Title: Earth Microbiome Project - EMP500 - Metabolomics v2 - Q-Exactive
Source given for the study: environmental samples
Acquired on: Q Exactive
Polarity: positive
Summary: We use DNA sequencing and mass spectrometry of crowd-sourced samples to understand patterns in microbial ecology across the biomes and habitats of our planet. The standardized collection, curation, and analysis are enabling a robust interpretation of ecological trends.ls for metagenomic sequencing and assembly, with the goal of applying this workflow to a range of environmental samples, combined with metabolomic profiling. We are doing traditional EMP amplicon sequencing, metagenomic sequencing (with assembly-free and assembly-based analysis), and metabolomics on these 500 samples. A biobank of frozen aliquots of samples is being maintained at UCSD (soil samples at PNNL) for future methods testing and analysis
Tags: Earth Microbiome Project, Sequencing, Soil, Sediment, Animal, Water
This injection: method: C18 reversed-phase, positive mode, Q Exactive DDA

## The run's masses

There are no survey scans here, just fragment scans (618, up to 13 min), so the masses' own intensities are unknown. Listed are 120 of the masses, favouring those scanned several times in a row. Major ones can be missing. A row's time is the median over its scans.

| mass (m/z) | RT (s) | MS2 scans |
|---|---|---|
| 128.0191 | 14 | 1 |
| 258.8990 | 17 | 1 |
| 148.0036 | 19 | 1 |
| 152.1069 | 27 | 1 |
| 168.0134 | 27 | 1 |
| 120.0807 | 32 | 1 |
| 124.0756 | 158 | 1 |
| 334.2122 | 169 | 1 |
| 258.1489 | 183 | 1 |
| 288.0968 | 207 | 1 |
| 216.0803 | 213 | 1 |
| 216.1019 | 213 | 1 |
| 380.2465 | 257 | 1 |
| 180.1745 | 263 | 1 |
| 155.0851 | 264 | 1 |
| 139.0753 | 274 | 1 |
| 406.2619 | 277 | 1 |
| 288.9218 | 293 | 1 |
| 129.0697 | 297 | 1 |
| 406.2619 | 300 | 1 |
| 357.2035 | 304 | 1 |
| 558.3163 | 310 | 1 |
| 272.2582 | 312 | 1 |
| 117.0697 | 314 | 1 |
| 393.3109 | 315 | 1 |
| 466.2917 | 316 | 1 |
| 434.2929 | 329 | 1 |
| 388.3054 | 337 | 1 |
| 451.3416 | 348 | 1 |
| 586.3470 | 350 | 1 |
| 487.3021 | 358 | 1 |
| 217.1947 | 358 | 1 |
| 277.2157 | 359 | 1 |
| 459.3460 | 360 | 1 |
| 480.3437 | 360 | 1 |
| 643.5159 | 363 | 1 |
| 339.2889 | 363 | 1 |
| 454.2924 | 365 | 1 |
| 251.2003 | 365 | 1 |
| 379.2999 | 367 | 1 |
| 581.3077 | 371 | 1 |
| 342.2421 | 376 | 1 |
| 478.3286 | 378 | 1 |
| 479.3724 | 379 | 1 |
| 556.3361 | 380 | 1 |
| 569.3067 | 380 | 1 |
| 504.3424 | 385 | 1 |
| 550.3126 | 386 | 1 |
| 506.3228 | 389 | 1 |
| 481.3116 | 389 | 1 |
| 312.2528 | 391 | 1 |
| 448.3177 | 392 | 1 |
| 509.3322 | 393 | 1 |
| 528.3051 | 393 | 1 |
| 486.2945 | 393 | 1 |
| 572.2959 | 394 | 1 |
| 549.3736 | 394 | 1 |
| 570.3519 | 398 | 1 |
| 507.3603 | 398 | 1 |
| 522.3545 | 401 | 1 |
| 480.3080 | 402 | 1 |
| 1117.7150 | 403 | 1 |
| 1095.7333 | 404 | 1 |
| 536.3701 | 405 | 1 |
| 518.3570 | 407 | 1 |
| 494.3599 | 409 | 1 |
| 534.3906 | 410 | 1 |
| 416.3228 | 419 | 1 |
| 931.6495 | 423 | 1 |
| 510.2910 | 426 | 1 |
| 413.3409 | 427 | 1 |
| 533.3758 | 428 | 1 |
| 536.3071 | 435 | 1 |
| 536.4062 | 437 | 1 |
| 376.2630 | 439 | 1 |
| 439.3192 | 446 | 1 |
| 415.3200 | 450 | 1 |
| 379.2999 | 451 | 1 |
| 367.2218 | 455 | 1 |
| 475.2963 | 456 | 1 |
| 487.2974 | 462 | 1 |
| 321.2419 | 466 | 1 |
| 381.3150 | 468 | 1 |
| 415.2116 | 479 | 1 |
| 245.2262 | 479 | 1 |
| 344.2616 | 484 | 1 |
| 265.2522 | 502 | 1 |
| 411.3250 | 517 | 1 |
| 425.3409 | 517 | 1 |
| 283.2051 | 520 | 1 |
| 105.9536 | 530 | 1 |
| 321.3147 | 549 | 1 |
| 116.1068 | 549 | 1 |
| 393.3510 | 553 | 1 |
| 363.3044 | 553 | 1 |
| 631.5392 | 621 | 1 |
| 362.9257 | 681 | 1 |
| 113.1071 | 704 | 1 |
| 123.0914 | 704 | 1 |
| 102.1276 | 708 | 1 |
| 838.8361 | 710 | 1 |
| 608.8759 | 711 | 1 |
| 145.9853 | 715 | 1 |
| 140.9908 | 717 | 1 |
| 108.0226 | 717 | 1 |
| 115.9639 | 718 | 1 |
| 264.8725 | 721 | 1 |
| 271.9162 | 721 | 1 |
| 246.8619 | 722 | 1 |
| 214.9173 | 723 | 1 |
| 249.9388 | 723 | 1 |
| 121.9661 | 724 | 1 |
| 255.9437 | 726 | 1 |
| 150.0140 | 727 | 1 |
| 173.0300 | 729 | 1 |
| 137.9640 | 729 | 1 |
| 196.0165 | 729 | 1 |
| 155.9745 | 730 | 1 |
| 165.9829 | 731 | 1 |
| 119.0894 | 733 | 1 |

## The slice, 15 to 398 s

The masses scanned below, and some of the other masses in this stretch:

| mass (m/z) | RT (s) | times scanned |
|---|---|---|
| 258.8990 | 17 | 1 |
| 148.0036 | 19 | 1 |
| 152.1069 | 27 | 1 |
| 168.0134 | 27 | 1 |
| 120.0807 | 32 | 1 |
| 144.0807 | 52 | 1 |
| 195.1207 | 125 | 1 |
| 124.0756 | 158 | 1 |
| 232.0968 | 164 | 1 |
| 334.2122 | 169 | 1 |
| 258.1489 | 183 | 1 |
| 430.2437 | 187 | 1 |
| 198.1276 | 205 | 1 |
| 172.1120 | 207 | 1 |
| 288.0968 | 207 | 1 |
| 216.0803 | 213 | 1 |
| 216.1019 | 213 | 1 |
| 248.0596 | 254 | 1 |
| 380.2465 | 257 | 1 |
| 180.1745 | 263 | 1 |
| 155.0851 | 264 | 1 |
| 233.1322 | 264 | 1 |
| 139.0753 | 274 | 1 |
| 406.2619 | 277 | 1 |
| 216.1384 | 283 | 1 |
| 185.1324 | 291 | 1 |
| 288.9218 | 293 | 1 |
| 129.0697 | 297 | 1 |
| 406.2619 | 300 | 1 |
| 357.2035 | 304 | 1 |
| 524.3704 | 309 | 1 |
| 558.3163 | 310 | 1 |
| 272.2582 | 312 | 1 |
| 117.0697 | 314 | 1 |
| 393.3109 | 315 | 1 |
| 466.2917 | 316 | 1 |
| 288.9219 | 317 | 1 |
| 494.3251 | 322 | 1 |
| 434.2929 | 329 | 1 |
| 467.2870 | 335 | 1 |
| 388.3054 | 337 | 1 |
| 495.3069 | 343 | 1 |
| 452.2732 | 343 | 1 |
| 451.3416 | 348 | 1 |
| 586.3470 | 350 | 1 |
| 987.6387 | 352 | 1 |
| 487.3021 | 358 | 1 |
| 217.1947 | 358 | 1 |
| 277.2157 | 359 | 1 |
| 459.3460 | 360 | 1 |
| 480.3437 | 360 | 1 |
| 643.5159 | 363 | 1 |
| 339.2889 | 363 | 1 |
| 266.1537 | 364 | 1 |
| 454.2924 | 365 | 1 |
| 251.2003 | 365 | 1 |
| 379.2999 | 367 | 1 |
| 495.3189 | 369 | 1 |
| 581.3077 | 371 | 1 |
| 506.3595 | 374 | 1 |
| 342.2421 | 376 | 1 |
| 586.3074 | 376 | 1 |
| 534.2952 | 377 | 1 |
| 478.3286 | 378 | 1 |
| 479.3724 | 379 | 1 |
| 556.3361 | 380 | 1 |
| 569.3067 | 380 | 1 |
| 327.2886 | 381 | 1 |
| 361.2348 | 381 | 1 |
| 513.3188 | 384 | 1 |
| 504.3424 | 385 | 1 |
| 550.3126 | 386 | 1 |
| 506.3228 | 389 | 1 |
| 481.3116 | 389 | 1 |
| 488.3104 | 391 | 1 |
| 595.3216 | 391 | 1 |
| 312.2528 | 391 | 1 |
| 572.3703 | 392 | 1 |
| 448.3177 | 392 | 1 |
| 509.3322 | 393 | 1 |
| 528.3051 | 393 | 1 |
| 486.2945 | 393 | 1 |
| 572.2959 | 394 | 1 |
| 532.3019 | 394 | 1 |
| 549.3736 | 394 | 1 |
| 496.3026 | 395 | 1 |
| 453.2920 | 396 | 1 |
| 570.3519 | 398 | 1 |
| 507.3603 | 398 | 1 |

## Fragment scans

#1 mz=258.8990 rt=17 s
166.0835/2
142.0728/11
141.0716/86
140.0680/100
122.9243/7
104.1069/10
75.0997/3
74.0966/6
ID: Not annotated.

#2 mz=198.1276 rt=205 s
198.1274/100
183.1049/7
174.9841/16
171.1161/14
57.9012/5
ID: Likely formula C14H15N ([M+H]+, ion C14H16N+). (p = 0.84).
Ranked candidates for C14H15N [M+H]+: 4-ethyl-8,9-dihydro-7H-cyclopenta[f]isoquinoline, CCc1nccc2c3c(ccc12)CCC3, p=5%; 2-[4-(cyclopenten-1-yl)phenyl]propanenitrile, CC(C#N)c1ccc(C2=CCCC2)cc1, p=4%; 3-methyl-1-methylidene-2,3,7,8-tetrahydrobenzo[f]isoindole, C=C1NC(C)c2cc3c(cc21)CCC=C3, p=3%; other, p=88%
Peaks: 198.1274 C14H16N+ (precursor); 183.1049 C13H13N+•; 171.1161 C13H15+ loss of HCN

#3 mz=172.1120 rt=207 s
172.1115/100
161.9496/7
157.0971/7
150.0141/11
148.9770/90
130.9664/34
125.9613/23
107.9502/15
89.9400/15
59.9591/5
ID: Reads as inorganic or metal-containing ion. (p = 0.80)

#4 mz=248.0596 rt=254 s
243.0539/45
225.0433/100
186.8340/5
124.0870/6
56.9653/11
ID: Reads as siloxane background ion. (p = 0.95)

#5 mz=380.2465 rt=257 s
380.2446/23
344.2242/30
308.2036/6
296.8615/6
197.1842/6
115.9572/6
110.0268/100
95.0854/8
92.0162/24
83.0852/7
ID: Low-mass fragments fit 95.0854 C7H11+, 83.0852 C6H11+. Candidate ion formulas, none certain: C18H38NO5S+ 0.21.

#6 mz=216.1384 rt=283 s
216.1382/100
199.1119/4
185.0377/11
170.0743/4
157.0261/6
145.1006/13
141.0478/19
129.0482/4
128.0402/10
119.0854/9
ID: Best ion formula, uncertain: C14H18NO+. A better scan would help confirm this.

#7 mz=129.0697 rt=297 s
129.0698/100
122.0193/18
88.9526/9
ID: Best ion formula, uncertain: C10H9+. Another ion of the same compound would help confirm this.

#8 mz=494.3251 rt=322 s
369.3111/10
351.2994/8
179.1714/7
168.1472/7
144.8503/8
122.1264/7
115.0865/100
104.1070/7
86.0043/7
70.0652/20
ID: Low-mass fragments fit 115.0865 C5H11N2O+, 104.1070 C5H14NO+, 70.0652 C4H8N+. Commonly read as 70.0652 (proline immonium), though other structures fit.

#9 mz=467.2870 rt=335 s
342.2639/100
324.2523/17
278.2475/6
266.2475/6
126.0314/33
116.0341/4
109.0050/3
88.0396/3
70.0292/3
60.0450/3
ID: Candidate ion formulas, none certain: C26H40N2NaO4+ 0.11.

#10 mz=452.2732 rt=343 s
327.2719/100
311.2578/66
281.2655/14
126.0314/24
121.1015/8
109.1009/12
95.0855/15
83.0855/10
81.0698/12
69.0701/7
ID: Best ion formula, uncertain: C21H39N3NaO6+. Another ion of the same compound would help confirm this. (p = 0.58).
Peaks: 311.2578 C19H35O3+; 121.1015 C9H13+; 109.1009 C8H13+; 95.0855 C7H11+; 83.0855 C6H11+; 81.0698 C6H9+; 69.0701 C5H9+

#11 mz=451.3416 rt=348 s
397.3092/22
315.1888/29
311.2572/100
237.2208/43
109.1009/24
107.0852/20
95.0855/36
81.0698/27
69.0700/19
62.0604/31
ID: Losses from the precursor: 3 H2O to 397.3092. Low-mass fragments fit 109.1009 C8H13+, 107.0852 C8H11+, 95.0855 C7H11+, 81.0698 C6H9+, 69.0700 C5H9+, 62.0604 C2H8NO+.

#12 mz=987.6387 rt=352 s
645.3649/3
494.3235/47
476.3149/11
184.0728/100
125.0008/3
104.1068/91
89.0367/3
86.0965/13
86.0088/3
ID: Best ion formula, uncertain: C48H97N2O14P2+. (p = 0.88). Class: Glycerophospholipids.
Peaks: 494.3235 C24H49NO7P+; 476.3149 C31H42NO3+; 184.0728 C5H15NO4P+; 104.1068 C5H14NO+; 86.0965 C5H12N+

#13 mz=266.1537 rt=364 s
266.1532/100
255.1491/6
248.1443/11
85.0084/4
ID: Best ion formula, uncertain: C18H20NO+. Another ion of the same compound would help confirm this.

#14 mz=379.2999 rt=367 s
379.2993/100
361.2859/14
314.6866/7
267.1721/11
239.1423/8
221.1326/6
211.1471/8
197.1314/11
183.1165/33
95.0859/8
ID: Best ion formula, uncertain: C27H39O+. A better scan would help confirm this. (p = 0.71).
Peaks: 379.2993 C27H39O+ (precursor); 239.1423 C17H19O+; 221.1326 C17H17+; 211.1471 C16H19+; 197.1314 C15H17+; 183.1165 C14H15+; 95.0859 C7H11+

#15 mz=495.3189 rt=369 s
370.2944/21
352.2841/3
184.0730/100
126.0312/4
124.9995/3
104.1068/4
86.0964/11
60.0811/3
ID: A weak lead: PE O-16:0, C21H44NO7P, [M+CH3CN+H]+. Another ion of the same compound would help confirm this. (p = 0.55).
Peaks: 370.2944 C21H40NO4+; 184.0730 C5H15NO4P+; 126.0312 C2H9NO3P+; 86.0964 C5H12N+

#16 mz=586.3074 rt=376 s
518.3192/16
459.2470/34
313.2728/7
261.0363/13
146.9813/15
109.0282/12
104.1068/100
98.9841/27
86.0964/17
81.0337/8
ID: Low-mass fragments fit 109.0282 C6H5O2+, 104.1068 C5H14NO+, 86.0964 C5H12N+, 81.0337 C5H5O+. Commonly read as 104.1068 (choline), 86.0964 (leucine or isoleucine immonium), though other structures fit.

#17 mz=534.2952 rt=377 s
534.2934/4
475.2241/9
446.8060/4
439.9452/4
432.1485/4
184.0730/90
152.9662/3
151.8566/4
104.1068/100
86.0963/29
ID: Probably LPC 16:0, C24H50NO7P, as [M+K]+. Another ion of the same compound would help confirm this. (p = 0.73).
Peaks: 534.2934 C24H50KNO7P+ (precursor); 104.1068 C5H14NO+; 86.0963 C5H12N+

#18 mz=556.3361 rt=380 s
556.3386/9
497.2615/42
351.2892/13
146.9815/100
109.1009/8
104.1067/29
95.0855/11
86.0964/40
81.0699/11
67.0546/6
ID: Probably LPC 19:2, C27H52NO7P, as [M+Na]+. (p = 0.77).
Peaks: 556.3386 C27H52NNaO7P+ (precursor); 351.2892 C22H39O3+; 146.9815 C2H5NaO4P+; 109.1009 C8H13+; 104.1067 C5H14NO+; 95.0855 C7H11+; 86.0964 C5H12N+; 81.0699 C6H9+; 67.0546 C5H7+

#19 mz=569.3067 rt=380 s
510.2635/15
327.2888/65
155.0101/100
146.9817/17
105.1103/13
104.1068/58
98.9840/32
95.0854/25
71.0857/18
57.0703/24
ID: Low-mass fragments fit 104.1068 C5H14NO+, 95.0854 C7H11+, 71.0857 C5H11+, 57.0703 C4H9+. Commonly read as 104.1068 (choline), though other structures fit.

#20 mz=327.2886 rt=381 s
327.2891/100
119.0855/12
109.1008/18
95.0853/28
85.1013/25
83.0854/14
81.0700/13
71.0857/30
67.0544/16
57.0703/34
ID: Best ion formula, uncertain: C20H39O3+. (p = 0.71).
Peaks: 327.2891 C20H39O3+ (precursor); 119.0855 C9H11+; 109.1008 C8H13+; 95.0853 C7H11+; 85.1013 C6H13+; 83.0854 C6H11+; 81.0700 C6H9+; 71.0857 C5H11+; 67.0544 C5H7+; 57.0703 C4H9+

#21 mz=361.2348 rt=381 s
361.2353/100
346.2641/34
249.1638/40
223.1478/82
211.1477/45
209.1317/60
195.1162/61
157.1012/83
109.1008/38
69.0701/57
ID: Low-mass fragments fit 157.1012 C12H13+, 109.1008 C8H13+, 69.0701 C5H9+. Candidate ion formulas, none certain: C20H34NaO4+ 0.14.

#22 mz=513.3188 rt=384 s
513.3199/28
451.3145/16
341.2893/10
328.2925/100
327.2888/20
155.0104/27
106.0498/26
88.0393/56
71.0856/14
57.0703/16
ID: Low-mass fragments fit 106.0498 C3H8NO3+, 88.0393 C3H6NO2+, 71.0856 C5H11+, 57.0703 C4H9+.

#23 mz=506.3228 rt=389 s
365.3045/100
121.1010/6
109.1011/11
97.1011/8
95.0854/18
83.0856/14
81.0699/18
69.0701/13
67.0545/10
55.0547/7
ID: Lipid: LPE 20:2 (C25H48NO7P, [M+H]+).
Peaks: 365.3045 C23H41O3+; 121.1010 C9H13+; 109.1011 C8H13+; 97.1011 C7H13+; 95.0854 C7H11+; 83.0856 C6H11+; 81.0699 C6H9+; 69.0701 C5H9+; 67.0545 C5H7+; 55.0547 C4H7+

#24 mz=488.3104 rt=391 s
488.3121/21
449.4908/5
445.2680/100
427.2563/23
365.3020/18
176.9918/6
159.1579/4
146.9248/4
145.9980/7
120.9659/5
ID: Likely formula C23H48NO6P ([M+Na]+, ion C23H48NNaO6P+). (p = 0.87). Class: Glycerophospholipids.
Peaks: 488.3121 C23H48NNaO6P+ (precursor); 445.2680 C21H43NaO6P+ loss of C2H5N; 365.3020 C21H42NaO3+; 176.9918 C3H7NaO5P+; 145.9980 C2H6NNaO3P+

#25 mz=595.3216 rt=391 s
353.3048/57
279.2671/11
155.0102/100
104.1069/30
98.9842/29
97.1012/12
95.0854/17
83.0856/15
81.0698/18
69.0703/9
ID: A weak lead: LPI 19:1, C28H53O12P, [M+H-H2O]+. (p = 0.69).
Peaks: 353.3048 C22H41O3+; 279.2671 C19H35O+; 155.0102 C3H8O5P+; 98.9842 H4O4P+; 97.1012 C7H13+; 95.0854 C7H11+; 83.0856 C6H11+; 81.0698 C6H9+; 69.0703 C5H9+

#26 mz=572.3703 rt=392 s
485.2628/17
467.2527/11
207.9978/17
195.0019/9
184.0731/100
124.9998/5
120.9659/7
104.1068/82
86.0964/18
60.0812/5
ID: Fragments are those of a lysophosphatidylcholine. Mass fits LPC 22:4, C30H54NO7P, as [M+H]+.
Peaks: 184.0731 C5H15NO4P+; 124.9998 C2H6O4P+; 104.1068 C5H14NO+; 86.0964 C5H12N+; 60.0812 C3H10N+

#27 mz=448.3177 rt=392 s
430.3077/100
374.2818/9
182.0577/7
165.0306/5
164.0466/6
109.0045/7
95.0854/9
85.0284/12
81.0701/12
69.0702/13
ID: Likely formula C23H46NO5P ([M+H]+, ion C23H47NO5P+). (p = 0.70).
Peaks: 430.3077 C23H45NO4P+ loss of H2O; 374.2818 C20H41NO3P+ loss of C3H6O2; 182.0577 C5H13NO4P+; 165.0306 C5H10O4P+; 164.0466 C5H11NO3P+; 109.0045 C2H6O3P+; 95.0854 C7H11+; 85.0284 C4H5O2+; 81.0701 C6H9+; 69.0702 C5H9+

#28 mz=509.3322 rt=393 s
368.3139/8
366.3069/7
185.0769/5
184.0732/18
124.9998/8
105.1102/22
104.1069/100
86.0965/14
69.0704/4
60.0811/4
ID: Best ion formula, uncertain: C26H45N4O6+. The call may need more than this one scan. (p = 0.50).
Peaks: 104.1069 C5H14NO+; 86.0965 C5H12N+; 69.0704 C5H9+; 60.0811 C3H10N+

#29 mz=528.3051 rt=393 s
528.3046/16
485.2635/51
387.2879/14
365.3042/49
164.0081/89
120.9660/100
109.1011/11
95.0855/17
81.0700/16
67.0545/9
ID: Comes out with scan 23, and the two masses fit one molecule, C25H48NO7P, as [M+H]+ there and [M+Na]+ here. The ion is then C25H48NNaO7P+.
Peaks: 528.3046 C25H48NNaO7P+ (precursor); 485.2635 C23H43NaO7P+ loss of C2H5N; 365.3042 C23H41O3+; 164.0081 C2H8NNaO4P+; 109.1011 C8H13+; 95.0855 C7H11+; 81.0700 C6H9+; 67.0545 C5H7+

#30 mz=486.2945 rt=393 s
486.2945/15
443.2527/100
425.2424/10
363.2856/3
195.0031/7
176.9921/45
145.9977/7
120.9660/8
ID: Lipid LPE O-18:2 (C23H46NO6P, [M+Na]+); chains and positions are not fixed. (p = 0.90).
Peaks: 486.2945 C23H46NNaO6P+ (precursor); 443.2527 C21H41NaO6P+ loss of C2H5N; 425.2424 C21H39NaO5P+ loss of C2H7NO; 195.0031 C3H9NaO6P+; 176.9921 C3H7NaO5P+; 145.9977 C2H6NNaO3P+

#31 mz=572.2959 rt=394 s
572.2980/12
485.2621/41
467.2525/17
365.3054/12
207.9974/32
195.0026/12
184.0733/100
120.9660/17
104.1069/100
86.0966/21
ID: Low-mass fragments fit 104.1069 C5H14NO+, 86.0966 C5H12N+. Commonly read as 104.1069 (choline), though other structures fit. Candidate ion formulas, none certain: C26H48NNaO9P+ 0.10.

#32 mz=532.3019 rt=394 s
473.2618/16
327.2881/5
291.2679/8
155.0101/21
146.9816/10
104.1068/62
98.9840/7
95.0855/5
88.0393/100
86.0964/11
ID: Best ion formula, uncertain: C26H47NO8P+. Another ion of the same compound would help confirm this. (p = 0.51).
Peaks: 327.2881 C20H39O3+; 291.2679 C20H35O+; 155.0101 C3H8O5P+; 104.1068 C5H14NO+; 98.9840 H4O4P+; 95.0855 C7H11+; 88.0393 C3H6NO2+; 86.0964 C5H12N+

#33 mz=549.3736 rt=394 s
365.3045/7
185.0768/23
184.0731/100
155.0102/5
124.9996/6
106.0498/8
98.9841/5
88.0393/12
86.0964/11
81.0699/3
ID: Low-mass fragments fit 106.0498 C3H8NO3+, 88.0393 C3H6NO2+, 86.0964 C5H12N+.

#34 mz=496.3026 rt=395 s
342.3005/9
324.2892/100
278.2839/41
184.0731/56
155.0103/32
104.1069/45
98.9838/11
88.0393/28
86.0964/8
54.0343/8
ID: Likely formula C23H46NO8P ([M+H]+, ion C23H47NO8P+). (p = 0.89). Class: Glycerophospholipids.
Peaks: 342.3005 C20H40NO3+; 324.2892 C20H38NO2+; 278.2839 C19H36N+; 184.0731 C5H15NO4P+; 155.0103 C3H8O5P+; 104.1069 C5H14NO+; 98.9838 H4O4P+; 88.0393 C3H6NO2+; 86.0964 C5H12N+; 54.0343 C3H4N+

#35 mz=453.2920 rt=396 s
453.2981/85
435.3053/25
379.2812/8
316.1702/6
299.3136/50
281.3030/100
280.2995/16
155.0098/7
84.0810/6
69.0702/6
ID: Low-mass fragments fit 84.0810 C5H10N+, 69.0702 C5H9+.

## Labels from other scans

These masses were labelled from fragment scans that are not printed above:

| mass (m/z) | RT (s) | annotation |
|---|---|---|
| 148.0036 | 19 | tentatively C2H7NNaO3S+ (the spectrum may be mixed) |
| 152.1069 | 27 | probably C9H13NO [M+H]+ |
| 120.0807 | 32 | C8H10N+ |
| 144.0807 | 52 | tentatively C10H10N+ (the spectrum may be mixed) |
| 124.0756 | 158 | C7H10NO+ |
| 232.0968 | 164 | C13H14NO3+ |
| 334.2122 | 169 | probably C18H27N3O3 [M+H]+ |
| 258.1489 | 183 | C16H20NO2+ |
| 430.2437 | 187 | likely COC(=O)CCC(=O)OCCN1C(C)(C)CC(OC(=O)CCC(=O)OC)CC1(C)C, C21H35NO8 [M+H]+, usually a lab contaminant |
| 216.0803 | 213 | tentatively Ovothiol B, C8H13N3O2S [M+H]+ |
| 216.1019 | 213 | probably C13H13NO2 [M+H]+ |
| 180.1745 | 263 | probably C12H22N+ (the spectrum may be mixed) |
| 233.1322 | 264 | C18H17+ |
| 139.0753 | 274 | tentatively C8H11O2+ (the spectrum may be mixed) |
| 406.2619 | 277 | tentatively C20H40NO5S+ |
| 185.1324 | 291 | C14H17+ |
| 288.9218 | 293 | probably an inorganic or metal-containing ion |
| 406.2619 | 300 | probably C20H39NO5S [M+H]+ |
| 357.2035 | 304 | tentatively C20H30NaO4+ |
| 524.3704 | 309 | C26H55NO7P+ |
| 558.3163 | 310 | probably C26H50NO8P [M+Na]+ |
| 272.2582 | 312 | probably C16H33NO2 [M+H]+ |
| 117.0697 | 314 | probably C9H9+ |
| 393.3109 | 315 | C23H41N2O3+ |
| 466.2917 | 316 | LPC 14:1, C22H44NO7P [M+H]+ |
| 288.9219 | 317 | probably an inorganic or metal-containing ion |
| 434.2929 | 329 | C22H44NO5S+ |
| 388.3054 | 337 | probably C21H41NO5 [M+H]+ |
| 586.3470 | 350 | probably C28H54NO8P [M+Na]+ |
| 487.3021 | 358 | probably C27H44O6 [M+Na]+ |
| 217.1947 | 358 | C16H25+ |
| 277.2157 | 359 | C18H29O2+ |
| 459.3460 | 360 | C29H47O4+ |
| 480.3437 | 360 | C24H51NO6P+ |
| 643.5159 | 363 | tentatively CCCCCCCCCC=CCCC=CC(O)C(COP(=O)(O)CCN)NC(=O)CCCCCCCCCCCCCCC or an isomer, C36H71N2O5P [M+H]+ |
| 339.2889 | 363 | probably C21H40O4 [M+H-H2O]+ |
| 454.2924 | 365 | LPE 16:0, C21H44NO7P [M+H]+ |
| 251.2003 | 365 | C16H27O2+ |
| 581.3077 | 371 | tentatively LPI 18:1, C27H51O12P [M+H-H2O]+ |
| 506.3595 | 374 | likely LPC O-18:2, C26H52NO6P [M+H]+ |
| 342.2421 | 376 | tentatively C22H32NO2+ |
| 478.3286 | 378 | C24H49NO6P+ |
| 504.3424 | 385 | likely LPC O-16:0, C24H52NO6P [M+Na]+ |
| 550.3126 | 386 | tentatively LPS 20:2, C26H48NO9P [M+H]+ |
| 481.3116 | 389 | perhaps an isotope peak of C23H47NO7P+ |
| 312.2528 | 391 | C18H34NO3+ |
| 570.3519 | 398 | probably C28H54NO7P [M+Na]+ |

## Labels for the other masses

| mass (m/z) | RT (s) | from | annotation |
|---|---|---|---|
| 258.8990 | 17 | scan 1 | unknown |
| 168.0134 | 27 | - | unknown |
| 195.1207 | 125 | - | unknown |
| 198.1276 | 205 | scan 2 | probably C14H15N [M+H]+ |
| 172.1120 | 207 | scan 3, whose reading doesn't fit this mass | unknown |
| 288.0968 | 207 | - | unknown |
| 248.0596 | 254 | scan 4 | probably a siloxane background ion |
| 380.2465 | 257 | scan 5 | unknown |
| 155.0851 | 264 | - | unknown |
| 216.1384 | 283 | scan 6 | tentatively C14H18NO+ |
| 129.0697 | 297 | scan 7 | tentatively C10H9+ |
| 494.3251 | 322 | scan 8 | unknown |
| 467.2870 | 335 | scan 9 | unknown |
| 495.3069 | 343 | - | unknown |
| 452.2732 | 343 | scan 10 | tentatively C21H39N3NaO6+ |
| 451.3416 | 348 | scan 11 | unknown |
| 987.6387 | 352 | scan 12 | tentatively C48H97N2O14P2+ |
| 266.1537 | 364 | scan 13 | tentatively C18H20NO+ |
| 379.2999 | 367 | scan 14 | tentatively C27H39O+ |
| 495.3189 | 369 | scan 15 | tentatively PE O-16:0, C21H44NO7P [M+CH3CN+H]+ |
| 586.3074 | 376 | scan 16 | unknown |
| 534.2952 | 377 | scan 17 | likely LPC 16:0, C24H50NO7P [M+K]+ |
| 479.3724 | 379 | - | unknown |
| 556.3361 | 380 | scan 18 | likely LPC 19:2, C27H52NO7P [M+Na]+ |
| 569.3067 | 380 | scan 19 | unknown |
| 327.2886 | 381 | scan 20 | tentatively C20H39O3+ |
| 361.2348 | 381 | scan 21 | unknown |
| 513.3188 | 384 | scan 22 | unknown |
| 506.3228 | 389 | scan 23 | LPE 20:2, C25H48NO7P [M+H]+ |
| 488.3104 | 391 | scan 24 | probably C23H48NO6P [M+Na]+ |
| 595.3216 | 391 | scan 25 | tentatively LPI 19:1, C28H53O12P [M+H-H2O]+ |
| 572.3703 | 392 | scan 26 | LPC 22:4, C30H54NO7P [M+H]+ |
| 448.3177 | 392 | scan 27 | probably C23H46NO5P [M+H]+ |
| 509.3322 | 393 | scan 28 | tentatively C26H45N4O6+ |
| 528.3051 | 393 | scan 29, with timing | probably [M+Na]+ of the molecule that gives 506.3228 (LPE 20:2) |
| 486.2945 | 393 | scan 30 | LPE O-18:2, C23H46NO6P [M+Na]+ |
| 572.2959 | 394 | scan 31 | unknown |
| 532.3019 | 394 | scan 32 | tentatively C26H47NO8P+ |
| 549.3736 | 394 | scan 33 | unknown |
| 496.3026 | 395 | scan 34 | probably C23H46NO8P [M+H]+ |
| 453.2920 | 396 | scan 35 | unknown |
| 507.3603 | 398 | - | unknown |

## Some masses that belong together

- At 389 s, 2 masses probably come from one molecule, LPE 20:2 (C25H48NO7P): 506.3228 [M+H]+ and 528.3051 [M+Na]+.